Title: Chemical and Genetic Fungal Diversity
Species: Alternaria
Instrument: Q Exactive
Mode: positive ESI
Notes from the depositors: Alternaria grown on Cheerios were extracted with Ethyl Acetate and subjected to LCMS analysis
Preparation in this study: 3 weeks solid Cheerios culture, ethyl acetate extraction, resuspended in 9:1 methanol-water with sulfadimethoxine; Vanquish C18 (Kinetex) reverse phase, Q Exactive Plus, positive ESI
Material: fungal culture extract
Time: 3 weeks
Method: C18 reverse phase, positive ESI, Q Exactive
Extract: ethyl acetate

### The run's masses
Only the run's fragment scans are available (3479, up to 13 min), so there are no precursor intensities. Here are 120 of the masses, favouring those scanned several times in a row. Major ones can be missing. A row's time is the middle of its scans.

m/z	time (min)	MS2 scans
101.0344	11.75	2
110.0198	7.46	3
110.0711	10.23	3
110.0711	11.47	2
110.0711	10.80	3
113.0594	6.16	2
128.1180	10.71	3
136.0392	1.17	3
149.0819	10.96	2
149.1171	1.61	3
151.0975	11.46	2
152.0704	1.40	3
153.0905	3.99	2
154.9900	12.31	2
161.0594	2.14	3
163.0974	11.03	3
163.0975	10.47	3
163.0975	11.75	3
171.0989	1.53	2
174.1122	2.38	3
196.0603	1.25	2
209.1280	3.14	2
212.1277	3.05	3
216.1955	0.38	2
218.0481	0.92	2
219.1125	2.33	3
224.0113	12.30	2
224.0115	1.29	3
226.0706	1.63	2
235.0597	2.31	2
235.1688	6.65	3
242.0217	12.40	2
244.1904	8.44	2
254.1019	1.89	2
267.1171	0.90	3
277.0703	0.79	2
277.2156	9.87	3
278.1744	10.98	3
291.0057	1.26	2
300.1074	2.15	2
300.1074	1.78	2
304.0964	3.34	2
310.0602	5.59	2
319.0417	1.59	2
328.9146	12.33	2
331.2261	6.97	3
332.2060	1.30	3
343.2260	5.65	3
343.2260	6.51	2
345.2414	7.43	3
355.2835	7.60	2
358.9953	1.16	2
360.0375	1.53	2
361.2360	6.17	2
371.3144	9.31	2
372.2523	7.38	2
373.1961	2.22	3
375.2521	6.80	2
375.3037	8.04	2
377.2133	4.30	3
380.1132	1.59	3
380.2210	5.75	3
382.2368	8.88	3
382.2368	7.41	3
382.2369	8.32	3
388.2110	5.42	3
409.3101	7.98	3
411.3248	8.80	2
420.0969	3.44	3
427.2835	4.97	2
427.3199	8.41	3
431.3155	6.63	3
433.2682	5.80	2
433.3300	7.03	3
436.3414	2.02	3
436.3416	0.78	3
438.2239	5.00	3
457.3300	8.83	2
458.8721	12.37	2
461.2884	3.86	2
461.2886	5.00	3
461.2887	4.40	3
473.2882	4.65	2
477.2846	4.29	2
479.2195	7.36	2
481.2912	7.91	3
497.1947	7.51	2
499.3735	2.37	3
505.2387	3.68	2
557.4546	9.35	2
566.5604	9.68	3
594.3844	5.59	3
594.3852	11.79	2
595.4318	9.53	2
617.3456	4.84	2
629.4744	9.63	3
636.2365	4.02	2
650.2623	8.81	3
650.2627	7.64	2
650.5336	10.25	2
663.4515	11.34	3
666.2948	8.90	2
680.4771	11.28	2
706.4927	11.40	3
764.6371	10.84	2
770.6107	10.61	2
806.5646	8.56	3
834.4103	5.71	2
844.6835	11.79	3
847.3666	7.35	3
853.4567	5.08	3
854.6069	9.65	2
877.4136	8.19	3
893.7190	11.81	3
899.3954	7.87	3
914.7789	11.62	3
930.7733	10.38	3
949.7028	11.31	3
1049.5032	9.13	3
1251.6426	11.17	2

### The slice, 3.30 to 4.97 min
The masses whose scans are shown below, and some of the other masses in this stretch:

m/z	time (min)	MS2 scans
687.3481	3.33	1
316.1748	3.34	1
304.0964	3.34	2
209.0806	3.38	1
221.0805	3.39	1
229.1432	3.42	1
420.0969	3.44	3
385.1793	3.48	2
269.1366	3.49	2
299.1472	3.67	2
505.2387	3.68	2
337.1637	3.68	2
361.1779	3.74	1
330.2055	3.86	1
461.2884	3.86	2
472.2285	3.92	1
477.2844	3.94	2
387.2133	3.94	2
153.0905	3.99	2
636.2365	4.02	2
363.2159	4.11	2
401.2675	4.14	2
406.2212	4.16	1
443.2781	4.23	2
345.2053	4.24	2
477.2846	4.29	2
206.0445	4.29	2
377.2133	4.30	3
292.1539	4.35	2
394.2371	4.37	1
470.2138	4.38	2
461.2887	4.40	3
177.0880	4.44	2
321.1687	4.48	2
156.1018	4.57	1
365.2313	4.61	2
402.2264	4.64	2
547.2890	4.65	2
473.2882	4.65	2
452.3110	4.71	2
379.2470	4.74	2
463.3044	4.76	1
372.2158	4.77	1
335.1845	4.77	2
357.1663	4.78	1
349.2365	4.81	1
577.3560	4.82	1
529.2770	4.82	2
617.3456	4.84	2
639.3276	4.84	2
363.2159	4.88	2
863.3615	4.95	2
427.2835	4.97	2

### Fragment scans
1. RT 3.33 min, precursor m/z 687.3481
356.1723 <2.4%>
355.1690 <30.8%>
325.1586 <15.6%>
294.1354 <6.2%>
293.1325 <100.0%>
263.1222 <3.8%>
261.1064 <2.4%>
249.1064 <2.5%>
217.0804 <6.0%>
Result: Likely formula C12H24N6O5 ([2M+Na]+, ion C24H48N12NaO10+). This ion alone may not settle the call.
Assigned peaks:
- m/z 217.0804 C7H10N6NaO+

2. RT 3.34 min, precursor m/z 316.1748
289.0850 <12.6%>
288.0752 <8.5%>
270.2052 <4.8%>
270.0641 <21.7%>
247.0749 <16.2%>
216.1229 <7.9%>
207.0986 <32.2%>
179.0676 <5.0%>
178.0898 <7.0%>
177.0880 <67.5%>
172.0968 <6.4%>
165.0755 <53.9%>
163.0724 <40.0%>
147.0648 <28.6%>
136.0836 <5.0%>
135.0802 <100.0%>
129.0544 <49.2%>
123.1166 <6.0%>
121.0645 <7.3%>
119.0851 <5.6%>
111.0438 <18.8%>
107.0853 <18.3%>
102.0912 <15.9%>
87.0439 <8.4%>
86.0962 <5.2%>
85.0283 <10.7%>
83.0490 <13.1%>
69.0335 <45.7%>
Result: Likely formula C15H22O6 ([M+NH4]+, ion C15H26NO6+).
Assigned peaks:
- m/z 69.0335 C4H5O+
- m/z 83.0490 C5H7O+
- m/z 85.0283 C4H5O2+
- m/z 87.0439 C4H7O2+
- m/z 107.0853 C8H11+
- m/z 111.0438 C6H7O2+
- m/z 119.0851 C9H11+ (loss of C6H15NO6)
- m/z 121.0645 C8H9O+ (loss of C7H17NO5)
- m/z 123.1166 C9H15+ (loss of C6H11NO6)
- m/z 129.0544 C6H9O3+ (loss of C9H17NO3)
- m/z 135.0802 C9H11O+ (loss of C6H15NO5)
- m/z 147.0648 C6H11O4+ (loss of C9H15NO2)
- m/z 165.0755 C6H13O5+ (loss of C9H13NO)
- m/z 172.0968 C8H14NO3+ (loss of C7H12O3)
- m/z 216.1229 C10H18NO4+ (loss of C5H8O2)

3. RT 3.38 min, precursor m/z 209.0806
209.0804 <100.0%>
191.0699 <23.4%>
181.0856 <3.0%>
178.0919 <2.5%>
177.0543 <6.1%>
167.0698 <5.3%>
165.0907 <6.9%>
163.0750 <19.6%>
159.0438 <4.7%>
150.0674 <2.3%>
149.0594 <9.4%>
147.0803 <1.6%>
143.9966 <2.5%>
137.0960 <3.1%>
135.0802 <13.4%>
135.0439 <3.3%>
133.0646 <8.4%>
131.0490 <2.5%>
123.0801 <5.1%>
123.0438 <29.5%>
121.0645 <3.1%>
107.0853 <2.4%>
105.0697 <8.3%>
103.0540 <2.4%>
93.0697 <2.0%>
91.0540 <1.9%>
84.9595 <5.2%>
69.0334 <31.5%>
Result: Ion formula C11H13O4+; adduct and structure open.
Assigned peaks:
- m/z 69.0334 C4H5O+ (loss of C7H8O3)
- m/z 91.0540 C7H7+ (loss of C4H6O4)
- m/z 93.0697 C7H9+ (loss of C4H4O4)
- m/z 103.0540 C8H7+ (loss of C3H6O4)
- m/z 105.0697 C8H9+ (loss of C3H4O4)
- m/z 107.0853 C8H11+ (loss of C3H2O4)
- m/z 121.0645 C8H9O+ (loss of C3H4O3)
- m/z 123.0438 C7H7O2+ (loss of C4H6O2)
- m/z 123.0801 C8H11O+ (loss of C3H2O3)
- m/z 131.0490 C9H7O+ (loss of C2H6O3)
- m/z 133.0646 C9H9O+ (loss of C2H4O3)
- m/z 135.0439 C8H7O2+ (loss of C3H6O2)
- m/z 135.0802 C9H11O+ (loss of C2H2O3)
- m/z 137.0960 C9H13O+ (loss of C2O3)
- m/z 147.0803 C10H11O+ (loss of CH2O3)
- m/z 149.0594 C9H9O2+ (loss of C2H4O2)
- m/z 159.0438 C10H7O2+
- m/z 163.0750 C10H11O2+ (loss of CH2O2)
- m/z 165.0907 C10H13O2+ (loss of CO2)
- m/z 167.0698 C9H11O3+ (loss of C2H2O)
- m/z 177.0543 C10H9O3+ (loss of CH4O)
- m/z 181.0856 C10H13O3+ (loss of CO)
- m/z 191.0699 C11H11O3+ (loss of H2O)
- m/z 209.0804 precursor

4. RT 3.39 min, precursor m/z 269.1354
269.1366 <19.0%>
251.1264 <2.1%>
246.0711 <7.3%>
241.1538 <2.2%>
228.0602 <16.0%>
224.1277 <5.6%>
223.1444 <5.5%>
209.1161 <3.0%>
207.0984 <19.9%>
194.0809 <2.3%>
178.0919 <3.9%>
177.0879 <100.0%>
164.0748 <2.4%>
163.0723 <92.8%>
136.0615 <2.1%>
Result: Likely formula C12H22O5 ([M+Na]+, ion C12H22NaO5+). This ion alone may not settle the call.
Assigned peaks:
- m/z 163.0723 C8H12NaO2+ (loss of C4H10O3)
- m/z 177.0879 C9H14NaO2+ (loss of C3H8O3)
- m/z 207.0984 C10H16NaO3+ (loss of C2H6O2)
- m/z 269.1366 precursor

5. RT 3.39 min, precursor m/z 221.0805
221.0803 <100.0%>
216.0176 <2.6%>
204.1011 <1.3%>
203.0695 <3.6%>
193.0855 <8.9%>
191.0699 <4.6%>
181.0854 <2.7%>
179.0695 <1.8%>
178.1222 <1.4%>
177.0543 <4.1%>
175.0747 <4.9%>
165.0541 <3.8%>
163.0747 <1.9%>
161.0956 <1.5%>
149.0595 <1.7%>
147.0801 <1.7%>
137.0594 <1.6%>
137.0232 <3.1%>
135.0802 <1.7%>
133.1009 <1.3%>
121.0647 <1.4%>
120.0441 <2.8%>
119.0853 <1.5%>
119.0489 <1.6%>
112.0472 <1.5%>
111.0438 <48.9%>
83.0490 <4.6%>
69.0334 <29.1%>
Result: Ion formula C12H13O4+; adduct and structure open.
Assigned peaks:
- m/z 69.0334 C4H5O+ (loss of C8H8O3)
- m/z 83.0490 C5H7O+ (loss of C7H6O3)
- m/z 111.0438 C6H7O2+ (loss of C6H6O2)
- m/z 137.0232 C7H5O3+ (loss of C5H8O)
- m/z 165.0541 C9H9O3+ (loss of C3H4O)
- m/z 175.0747 C11H11O2+ (loss of CH2O2)
- m/z 177.0543 C10H9O3+ (loss of C2H4O)
- m/z 191.0699 C11H11O3+ (loss of CH2O)
- m/z 193.0855 C11H13O3+ (loss of CO)
- m/z 203.0695 C12H11O3+ (loss of H2O)
- m/z 221.0803 precursor

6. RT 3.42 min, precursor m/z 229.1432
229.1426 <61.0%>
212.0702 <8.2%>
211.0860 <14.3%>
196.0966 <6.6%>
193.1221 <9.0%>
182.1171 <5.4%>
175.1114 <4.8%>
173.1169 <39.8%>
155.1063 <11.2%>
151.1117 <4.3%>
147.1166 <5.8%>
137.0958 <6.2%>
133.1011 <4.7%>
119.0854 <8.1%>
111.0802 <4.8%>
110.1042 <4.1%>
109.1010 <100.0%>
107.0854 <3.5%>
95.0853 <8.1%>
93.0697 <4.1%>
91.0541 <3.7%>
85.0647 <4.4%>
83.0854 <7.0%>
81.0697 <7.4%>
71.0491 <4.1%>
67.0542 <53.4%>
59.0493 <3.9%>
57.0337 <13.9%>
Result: Likely formula C12H20O4 ([M+H]+, ion C12H21O4+).
Assigned peaks:
- m/z 57.0337 C3H5O+ (loss of C9H16O3)
- m/z 67.0542 C5H7+ (loss of C7H14O4)
- m/z 71.0491 C4H7O+ (loss of C8H14O3)
- m/z 81.0697 C6H9+ (loss of C6H12O4)
- m/z 83.0854 C6H11+ (loss of C6H10O4)
- m/z 85.0647 C5H9O+ (loss of C7H12O3)
- m/z 93.0697 C7H9+ (loss of C5H12O4)
- m/z 95.0853 C7H11+ (loss of C5H10O4)
- m/z 109.1010 C8H13+ (loss of C4H8O4)
- m/z 111.0802 C7H11O+ (loss of C5H10O3)
- m/z 119.0854 C9H11+
- m/z 133.1011 C10H13+
- m/z 137.0958 C9H13O+ (loss of C3H8O3)
- m/z 147.1166 C11H15+
- m/z 151.1117 C10H15O+ (loss of C2H6O3)
- m/z 155.1063 C9H15O2+ (loss of C3H6O2)
- m/z 173.1169 C9H17O3+ (loss of C3H4O)
- m/z 175.1114 C12H15O+ (loss of 3 H2O)
- m/z 193.1221 C12H17O2+ (loss of 2 H2O)
- m/z 229.1426 precursor

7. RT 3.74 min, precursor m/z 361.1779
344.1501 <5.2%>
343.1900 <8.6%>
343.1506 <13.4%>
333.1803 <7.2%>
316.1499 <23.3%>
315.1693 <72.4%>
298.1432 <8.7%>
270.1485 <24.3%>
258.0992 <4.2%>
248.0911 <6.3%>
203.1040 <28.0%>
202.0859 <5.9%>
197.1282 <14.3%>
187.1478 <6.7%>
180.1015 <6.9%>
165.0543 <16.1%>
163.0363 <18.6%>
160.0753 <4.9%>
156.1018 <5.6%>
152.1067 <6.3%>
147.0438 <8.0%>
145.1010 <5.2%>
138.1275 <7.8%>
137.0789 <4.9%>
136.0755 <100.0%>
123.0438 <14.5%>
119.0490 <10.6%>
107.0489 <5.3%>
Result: Low-mass fragments fit 156.1018 C8H14NO2+, 152.1067 C9H14NO+, 145.1010 C11H13+, 138.1275 C9H16N+, 136.0755 C8H10NO+, 123.0438 C7H7O2+, 107.0489 C7H7O+. Possible markers: 136.0755 (tyrosine immonium).

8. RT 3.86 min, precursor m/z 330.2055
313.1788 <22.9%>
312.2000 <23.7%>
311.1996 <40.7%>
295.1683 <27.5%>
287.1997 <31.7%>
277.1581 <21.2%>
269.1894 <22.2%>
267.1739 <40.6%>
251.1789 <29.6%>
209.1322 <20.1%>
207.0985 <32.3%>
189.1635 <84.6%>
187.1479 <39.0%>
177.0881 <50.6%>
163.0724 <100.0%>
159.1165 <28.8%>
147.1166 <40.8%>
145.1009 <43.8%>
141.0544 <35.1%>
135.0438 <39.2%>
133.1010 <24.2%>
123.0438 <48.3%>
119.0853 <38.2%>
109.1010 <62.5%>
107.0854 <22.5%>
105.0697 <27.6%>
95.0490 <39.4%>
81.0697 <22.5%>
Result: Losses from the precursor: NH3 to 313.1788, H2O + NH3 to 295.1683, HNCO to 287.1997. Low-mass fragments fit 159.1165 C12H15+, 147.1166 C11H15+, 145.1009 C11H13+, 141.0544 C7H9O3+, 133.1010 C10H13+, 123.0438 C7H7O2+, 119.0853 C9H11+, 109.1010 C8H13+, 107.0854 C8H11+, 105.0697 C8H9+, 95.0490 C6H7O+, 81.0697 C6H9+.

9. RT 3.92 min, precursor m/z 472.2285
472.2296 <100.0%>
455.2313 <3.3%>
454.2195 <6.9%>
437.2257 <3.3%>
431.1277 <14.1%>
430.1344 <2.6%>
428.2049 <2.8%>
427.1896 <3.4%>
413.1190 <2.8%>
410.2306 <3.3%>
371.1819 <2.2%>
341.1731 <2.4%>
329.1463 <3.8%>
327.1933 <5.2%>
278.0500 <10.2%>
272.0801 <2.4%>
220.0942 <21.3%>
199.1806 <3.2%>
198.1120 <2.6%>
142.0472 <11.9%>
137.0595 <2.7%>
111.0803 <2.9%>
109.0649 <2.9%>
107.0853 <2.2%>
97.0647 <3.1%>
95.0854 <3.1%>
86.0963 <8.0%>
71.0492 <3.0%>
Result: Low-mass fragments fit 137.0595 C8H9O2+, 111.0803 C7H11O+, 109.0649 C7H9O+, 107.0853 C8H11+, 97.0647 C6H9O+, 95.0854 C7H11+, 86.0963 C5H12N+, 71.0492 C4H7O+. Possible markers: 86.0963 (leucine or isoleucine immonium).

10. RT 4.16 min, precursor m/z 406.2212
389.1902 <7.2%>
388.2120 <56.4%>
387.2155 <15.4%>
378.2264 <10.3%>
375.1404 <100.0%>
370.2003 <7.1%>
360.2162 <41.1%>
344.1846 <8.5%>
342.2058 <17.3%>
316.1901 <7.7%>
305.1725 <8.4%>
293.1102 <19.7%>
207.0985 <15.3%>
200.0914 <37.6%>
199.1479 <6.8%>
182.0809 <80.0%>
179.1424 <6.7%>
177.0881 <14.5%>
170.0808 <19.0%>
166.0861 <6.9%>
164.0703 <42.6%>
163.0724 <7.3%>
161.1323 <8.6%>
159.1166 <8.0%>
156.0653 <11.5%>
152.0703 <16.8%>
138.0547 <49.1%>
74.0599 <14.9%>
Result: Ion formula probably C22H32NO6+.
Assigned peaks:
- m/z 74.0599 C3H8NO+
- m/z 138.0547 C7H8NO2+
- m/z 152.0703 C8H10NO2+
- m/z 156.0653 C7H10NO3+
- m/z 159.1166 C12H15+
- m/z 161.1323 C12H17+
- m/z 164.0703 C9H10NO2+
- m/z 166.0861 C9H12NO2+
- m/z 170.0808 C8H12NO3+
- m/z 179.1424 C12H19O+
- m/z 182.0809 C9H12NO3+
- m/z 199.1479 C15H19+
- m/z 200.0914 C9H14NO4+
- m/z 316.1901 C19H26NO3+ (loss of C3H6O3)
- m/z 342.2058 C21H28NO3+ (loss of CH2O2 + H2O)
- m/z 344.1846 C20H26NO4+ (loss of C2H6O2)
- m/z 360.2162 C21H30NO4+ (loss of CH2O2)
- m/z 370.2003 C22H28NO4+ (loss of 2 H2O)
- m/z 378.2264 C21H32NO5+ (loss of CO)
- m/z 388.2120 C22H30NO5+ (loss of H2O)

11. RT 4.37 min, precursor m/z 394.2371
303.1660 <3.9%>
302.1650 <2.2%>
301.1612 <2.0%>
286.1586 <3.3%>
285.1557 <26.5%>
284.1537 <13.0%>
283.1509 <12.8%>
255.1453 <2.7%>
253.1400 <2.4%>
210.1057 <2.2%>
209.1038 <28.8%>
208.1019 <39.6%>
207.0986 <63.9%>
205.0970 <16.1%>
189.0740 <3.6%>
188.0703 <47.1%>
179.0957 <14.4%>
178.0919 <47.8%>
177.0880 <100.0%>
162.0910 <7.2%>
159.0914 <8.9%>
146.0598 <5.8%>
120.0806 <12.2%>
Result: Low-mass fragments fit 159.0914 C10H11N2+, 120.0806 C8H10N+.

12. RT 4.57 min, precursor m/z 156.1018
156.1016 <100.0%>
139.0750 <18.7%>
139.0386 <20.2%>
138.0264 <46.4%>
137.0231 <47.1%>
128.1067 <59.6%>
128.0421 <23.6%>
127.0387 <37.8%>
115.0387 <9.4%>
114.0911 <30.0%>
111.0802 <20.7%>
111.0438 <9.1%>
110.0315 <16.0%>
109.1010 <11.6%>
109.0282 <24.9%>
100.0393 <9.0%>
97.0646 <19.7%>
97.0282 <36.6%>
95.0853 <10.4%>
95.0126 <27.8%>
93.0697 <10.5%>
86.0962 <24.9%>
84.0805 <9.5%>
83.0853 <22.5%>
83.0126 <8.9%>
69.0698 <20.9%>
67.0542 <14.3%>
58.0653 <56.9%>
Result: Likely formula C8H13NO2 ([M+H]+, ion C8H14NO2+).
Assigned peaks:
- m/z 58.0653 C3H8N+ (loss of C5H6O2)
- m/z 67.0542 C5H7+ (loss of C3H7NO2)
- m/z 69.0698 C5H9+ (loss of C3H5NO2)
- m/z 83.0126 C4H3O2+ (loss of C4H11N)
- m/z 83.0853 C6H11+ (loss of C2H3NO2)
- m/z 84.0805 C5H10N+ (loss of C3H4O2)
- m/z 86.0962 C5H12N+ (loss of C3H2O2)
- m/z 93.0697 C7H9+ (loss of CH5NO2)
- m/z 95.0853 C7H11+ (loss of CH3NO2)
- m/z 97.0282 C5H5O2+ (loss of C3H9N)
- m/z 97.0646 C6H9O+ (loss of C2H5NO)
- m/z 100.0393 C4H6NO2+ (loss of C4H8)
- m/z 111.0438 C6H7O2+ (loss of C2H7N)
- m/z 111.0802 C7H11O+ (loss of CH3NO)
- m/z 114.0911 C6H12NO+ (loss of C2H2O)
- m/z 128.1067 C7H14NO+ (loss of CO)
- m/z 139.0750 C8H11O2+ (loss of NH3)
- m/z 156.1016 precursor

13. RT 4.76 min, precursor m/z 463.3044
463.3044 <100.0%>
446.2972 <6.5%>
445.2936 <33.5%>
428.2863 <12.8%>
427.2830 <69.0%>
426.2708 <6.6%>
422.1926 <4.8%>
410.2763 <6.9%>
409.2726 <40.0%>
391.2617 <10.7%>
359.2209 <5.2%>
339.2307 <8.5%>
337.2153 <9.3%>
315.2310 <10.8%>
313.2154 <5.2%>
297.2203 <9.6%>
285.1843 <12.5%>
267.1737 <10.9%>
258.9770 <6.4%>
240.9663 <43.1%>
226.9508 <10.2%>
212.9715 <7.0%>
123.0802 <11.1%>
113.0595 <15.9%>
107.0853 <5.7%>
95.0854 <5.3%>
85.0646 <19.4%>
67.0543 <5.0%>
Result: Likely formula C27H42O6 ([M+H]+, ion C27H43O6+).
Assigned peaks:
- m/z 67.0543 C5H7+
- m/z 85.0646 C5H9O+
- m/z 95.0854 C7H11+
- m/z 107.0853 C8H11+
- m/z 113.0595 C6H9O2+
- m/z 123.0802 C8H11O+
- m/z 285.1843 C19H25O2+ (loss of C8H18O4)
- m/z 297.2203 C21H29O+ (loss of C6H14O5)
- m/z 313.2154 C21H29O2+ (loss of C6H14O4)
- m/z 315.2310 C21H31O2+ (loss of C6H12O4)
- m/z 359.2209 C22H31O4+ (loss of C5H12O2)
- m/z 391.2617 C27H35O2+
- m/z 409.2726 C27H37O3+ (loss of 3 H2O)
- m/z 427.2830 C27H39O4+ (loss of 2 H2O)
- m/z 445.2936 C27H41O5+ (loss of H2O)
- m/z 463.3044 precursor

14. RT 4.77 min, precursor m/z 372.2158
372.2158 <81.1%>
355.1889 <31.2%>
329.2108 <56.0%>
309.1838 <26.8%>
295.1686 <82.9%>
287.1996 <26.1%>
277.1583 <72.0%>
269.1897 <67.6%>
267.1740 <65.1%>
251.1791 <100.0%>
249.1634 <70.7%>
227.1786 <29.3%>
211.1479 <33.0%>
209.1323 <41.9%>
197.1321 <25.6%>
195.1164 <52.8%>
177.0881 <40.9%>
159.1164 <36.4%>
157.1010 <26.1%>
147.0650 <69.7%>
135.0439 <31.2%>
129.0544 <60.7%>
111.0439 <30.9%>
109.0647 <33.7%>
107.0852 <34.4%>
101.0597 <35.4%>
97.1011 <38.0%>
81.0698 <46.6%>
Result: Ion formula probably C22H30NO4+.
Assigned peaks:
- m/z 81.0698 C6H9+
- m/z 97.1011 C7H13+
- m/z 101.0597 C5H9O2+
- m/z 107.0852 C8H11+
- m/z 109.0647 C7H9O+
- m/z 111.0439 C6H7O2+
- m/z 129.0544 C6H9O3+
- m/z 135.0439 C8H7O2+
- m/z 147.0650 C6H11O4+
- m/z 157.1010 C12H13+
- m/z 159.1164 C12H15+
- m/z 195.1164 C15H15+ (loss of C7H15NO4)
- m/z 197.1321 C15H17+ (loss of C7H13NO4)
- m/z 209.1323 C16H17+ (loss of C6H13NO4)
- m/z 211.1479 C16H19+ (loss of C6H11NO4)
- m/z 227.1786 C17H23+ (loss of C5H7NO4)
- m/z 249.1634 C19H21+ (loss of C3H9NO4)
- m/z 251.1791 C19H23+ (loss of C3H7NO4)
- m/z 267.1740 C19H23O+ (loss of C3H7NO3)
- m/z 269.1897 C19H25O+ (loss of C3H5NO3)
- m/z 277.1583 C20H21O+
- m/z 287.1996 C19H27O2+ (loss of C3H3NO2)
- m/z 295.1686 C20H23O2+ (loss of C2H7NO2)
- m/z 309.1838 C21H25O2+ (loss of CH5NO2)
- m/z 329.2108 C21H29O3+ (loss of HNCO)
- m/z 355.1889 C22H27O4+ (loss of NH3)
- m/z 372.2158 precursor

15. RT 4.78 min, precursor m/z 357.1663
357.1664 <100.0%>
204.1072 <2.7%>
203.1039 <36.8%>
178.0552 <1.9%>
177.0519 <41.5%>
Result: Likely formula C19H26O5 ([M+Na]+, ion C19H26NaO5+).
Assigned peaks:
- m/z 177.0519 C8H10NaO3+ (loss of C11H16O2)
- m/z 203.1039 C11H16NaO2+ (loss of C8H10O3)
- m/z 357.1664 precursor

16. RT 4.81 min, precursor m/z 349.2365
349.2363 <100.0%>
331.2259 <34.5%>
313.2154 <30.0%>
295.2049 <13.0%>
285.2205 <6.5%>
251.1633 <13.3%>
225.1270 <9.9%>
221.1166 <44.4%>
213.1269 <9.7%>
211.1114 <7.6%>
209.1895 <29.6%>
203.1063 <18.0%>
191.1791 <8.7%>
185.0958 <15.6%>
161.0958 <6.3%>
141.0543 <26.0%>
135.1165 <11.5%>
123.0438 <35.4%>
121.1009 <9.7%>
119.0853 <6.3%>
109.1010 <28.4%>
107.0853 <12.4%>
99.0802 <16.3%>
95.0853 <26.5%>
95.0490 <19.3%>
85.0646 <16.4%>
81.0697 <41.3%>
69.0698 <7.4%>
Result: Ion formula C21H33O4+; adduct and structure open. Class: Prenol lipids.
Assigned peaks:
- m/z 69.0698 C5H9+
- m/z 81.0697 C6H9+
- m/z 85.0646 C5H9O+
- m/z 95.0490 C6H7O+
- m/z 95.0853 C7H11+
- m/z 99.0802 C6H11O+
- m/z 107.0853 C8H11+
- m/z 109.1010 C8H13+
- m/z 119.0853 C9H11+
- m/z 121.1009 C9H13+
- m/z 123.0438 C7H7O2+
- m/z 135.1165 C10H15+
- m/z 141.0543 C7H9O3+
- m/z 161.0958 C11H13O+ (loss of C10H20O3)
- m/z 185.0958 C13H13O+
- m/z 191.1791 C14H23+ (loss of C7H10O4)
- m/z 203.1063 C13H15O2+ (loss of C8H18O2)
- m/z 209.1895 C14H25O+ (loss of C7H8O3)
- m/z 221.1166 C13H17O3+ (loss of C8H16O)
- m/z 251.1633 C15H23O3+ (loss of C6H10O)
- m/z 285.2205 C20H29O+ (loss of CH2O2 + H2O)
- m/z 295.2049 C21H27O+ (loss of 3 H2O)
- m/z 313.2154 C21H29O2+ (loss of 2 H2O)
- m/z 331.2259 C21H31O3+ (loss of H2O)
- m/z 349.2363 precursor

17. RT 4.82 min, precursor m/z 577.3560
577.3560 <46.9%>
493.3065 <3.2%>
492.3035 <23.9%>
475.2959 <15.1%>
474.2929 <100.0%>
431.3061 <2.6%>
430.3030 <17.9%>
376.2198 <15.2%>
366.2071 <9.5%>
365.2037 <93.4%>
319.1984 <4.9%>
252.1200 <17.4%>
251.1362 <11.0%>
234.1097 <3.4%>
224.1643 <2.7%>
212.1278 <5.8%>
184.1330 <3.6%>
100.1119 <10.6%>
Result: Likely formula C28H50N4O7 ([M+Na]+, ion C28H50N4NaO7+).
Assigned peaks:
- m/z 100.1119 C6H14N+
- m/z 212.1278 C11H18NO3+
- m/z 251.1362 C11H20N2NaO3+
- m/z 252.1200 C11H19NNaO4+
- m/z 319.1984 C16H28N2NaO3+
- m/z 376.2198 C18H31N3NaO4+
- m/z 430.3030 C23H41N3NaO3+ (loss of C5H9NO4)
- m/z 474.2929 C24H41N3NaO5+ (loss of C4H9NO2)
- m/z 492.3035 C24H43N3NaO6+ (loss of C4H7NO)
- m/z 577.3560 precursor

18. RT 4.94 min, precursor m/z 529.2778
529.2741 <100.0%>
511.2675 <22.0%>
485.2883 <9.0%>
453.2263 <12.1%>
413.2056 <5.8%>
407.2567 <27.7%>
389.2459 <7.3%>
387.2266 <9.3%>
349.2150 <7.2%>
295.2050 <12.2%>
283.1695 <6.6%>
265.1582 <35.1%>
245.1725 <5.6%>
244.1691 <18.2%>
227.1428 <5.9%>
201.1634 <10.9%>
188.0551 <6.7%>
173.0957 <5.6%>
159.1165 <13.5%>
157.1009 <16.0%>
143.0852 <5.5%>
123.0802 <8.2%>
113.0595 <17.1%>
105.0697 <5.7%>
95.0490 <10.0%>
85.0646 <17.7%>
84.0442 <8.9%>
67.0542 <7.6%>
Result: Losses from the precursor: H2O to 511.2675, CO2 to 485.2883, C6H12O6 to 349.2150. Low-mass fragments fit 159.1165 C12H15+, 157.1009 C12H13+, 143.0852 C11H11+, 123.0802 C8H11O+, 113.0595 C6H9O2+, 105.0697 C8H9+, 95.0490 C6H7O+, 85.0646 C5H9O+, 84.0442 C4H6NO+, 67.0542 C5H7+. Possible markers: 84.0442 (glutamate or glutamine fragment). Candidate ion formulas, none certain: C25H42ClN4O6+, score 0.14; C29H38N4NaO4+, score 0.14.

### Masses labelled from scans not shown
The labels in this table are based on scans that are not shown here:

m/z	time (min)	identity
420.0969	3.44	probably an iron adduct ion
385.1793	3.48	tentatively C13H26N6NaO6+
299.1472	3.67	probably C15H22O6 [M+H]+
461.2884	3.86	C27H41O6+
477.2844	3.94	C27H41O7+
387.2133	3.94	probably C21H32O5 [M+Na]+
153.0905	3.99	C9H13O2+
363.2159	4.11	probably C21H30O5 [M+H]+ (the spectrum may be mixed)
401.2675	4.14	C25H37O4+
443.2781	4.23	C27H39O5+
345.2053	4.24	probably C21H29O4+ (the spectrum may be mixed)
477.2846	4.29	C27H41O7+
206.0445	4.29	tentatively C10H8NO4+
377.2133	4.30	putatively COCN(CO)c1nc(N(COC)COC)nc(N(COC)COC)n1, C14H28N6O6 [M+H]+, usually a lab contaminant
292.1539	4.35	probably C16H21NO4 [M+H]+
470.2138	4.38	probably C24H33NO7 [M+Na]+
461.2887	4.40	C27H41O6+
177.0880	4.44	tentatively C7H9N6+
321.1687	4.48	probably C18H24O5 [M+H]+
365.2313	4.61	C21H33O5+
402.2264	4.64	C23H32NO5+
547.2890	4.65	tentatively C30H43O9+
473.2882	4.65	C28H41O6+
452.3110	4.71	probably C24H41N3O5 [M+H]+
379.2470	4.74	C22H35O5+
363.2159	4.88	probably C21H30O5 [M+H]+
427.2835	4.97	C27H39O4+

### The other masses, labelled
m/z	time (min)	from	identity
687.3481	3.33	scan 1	probably C12H24N6O5 [2M+Na]+
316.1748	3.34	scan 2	probably C15H22O6 [M+NH4]+
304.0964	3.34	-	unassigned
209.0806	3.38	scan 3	C11H13O4+
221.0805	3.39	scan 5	C12H13O4+
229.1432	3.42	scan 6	probably C12H20O4 [M+H]+
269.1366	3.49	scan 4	probably C12H22O5 [M+Na]+
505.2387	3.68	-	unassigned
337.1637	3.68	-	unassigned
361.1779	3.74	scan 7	unassigned
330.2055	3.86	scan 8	unassigned
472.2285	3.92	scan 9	unassigned
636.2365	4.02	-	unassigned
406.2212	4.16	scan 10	tentatively C22H32NO6+
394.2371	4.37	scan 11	unassigned
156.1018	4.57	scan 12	probably C8H13NO2 [M+H]+
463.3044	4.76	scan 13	probably C27H42O6 [M+H]+
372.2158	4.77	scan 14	tentatively C22H30NO4+
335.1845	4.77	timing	probably [M+H]+ of the molecule that gives 357.1663 (C19H26O5)
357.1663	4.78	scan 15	probably C19H26O5 [M+Na]+
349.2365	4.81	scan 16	C21H33O4+
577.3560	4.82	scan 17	probably C28H50N4O7 [M+Na]+
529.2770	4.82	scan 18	unassigned
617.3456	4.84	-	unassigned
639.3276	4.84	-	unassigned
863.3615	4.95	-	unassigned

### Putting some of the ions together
- At 4.78 min, 2 masses probably come from one molecule, C19H26O5: 357.1663 [M+Na]+ and 335.1845 [M+H]+.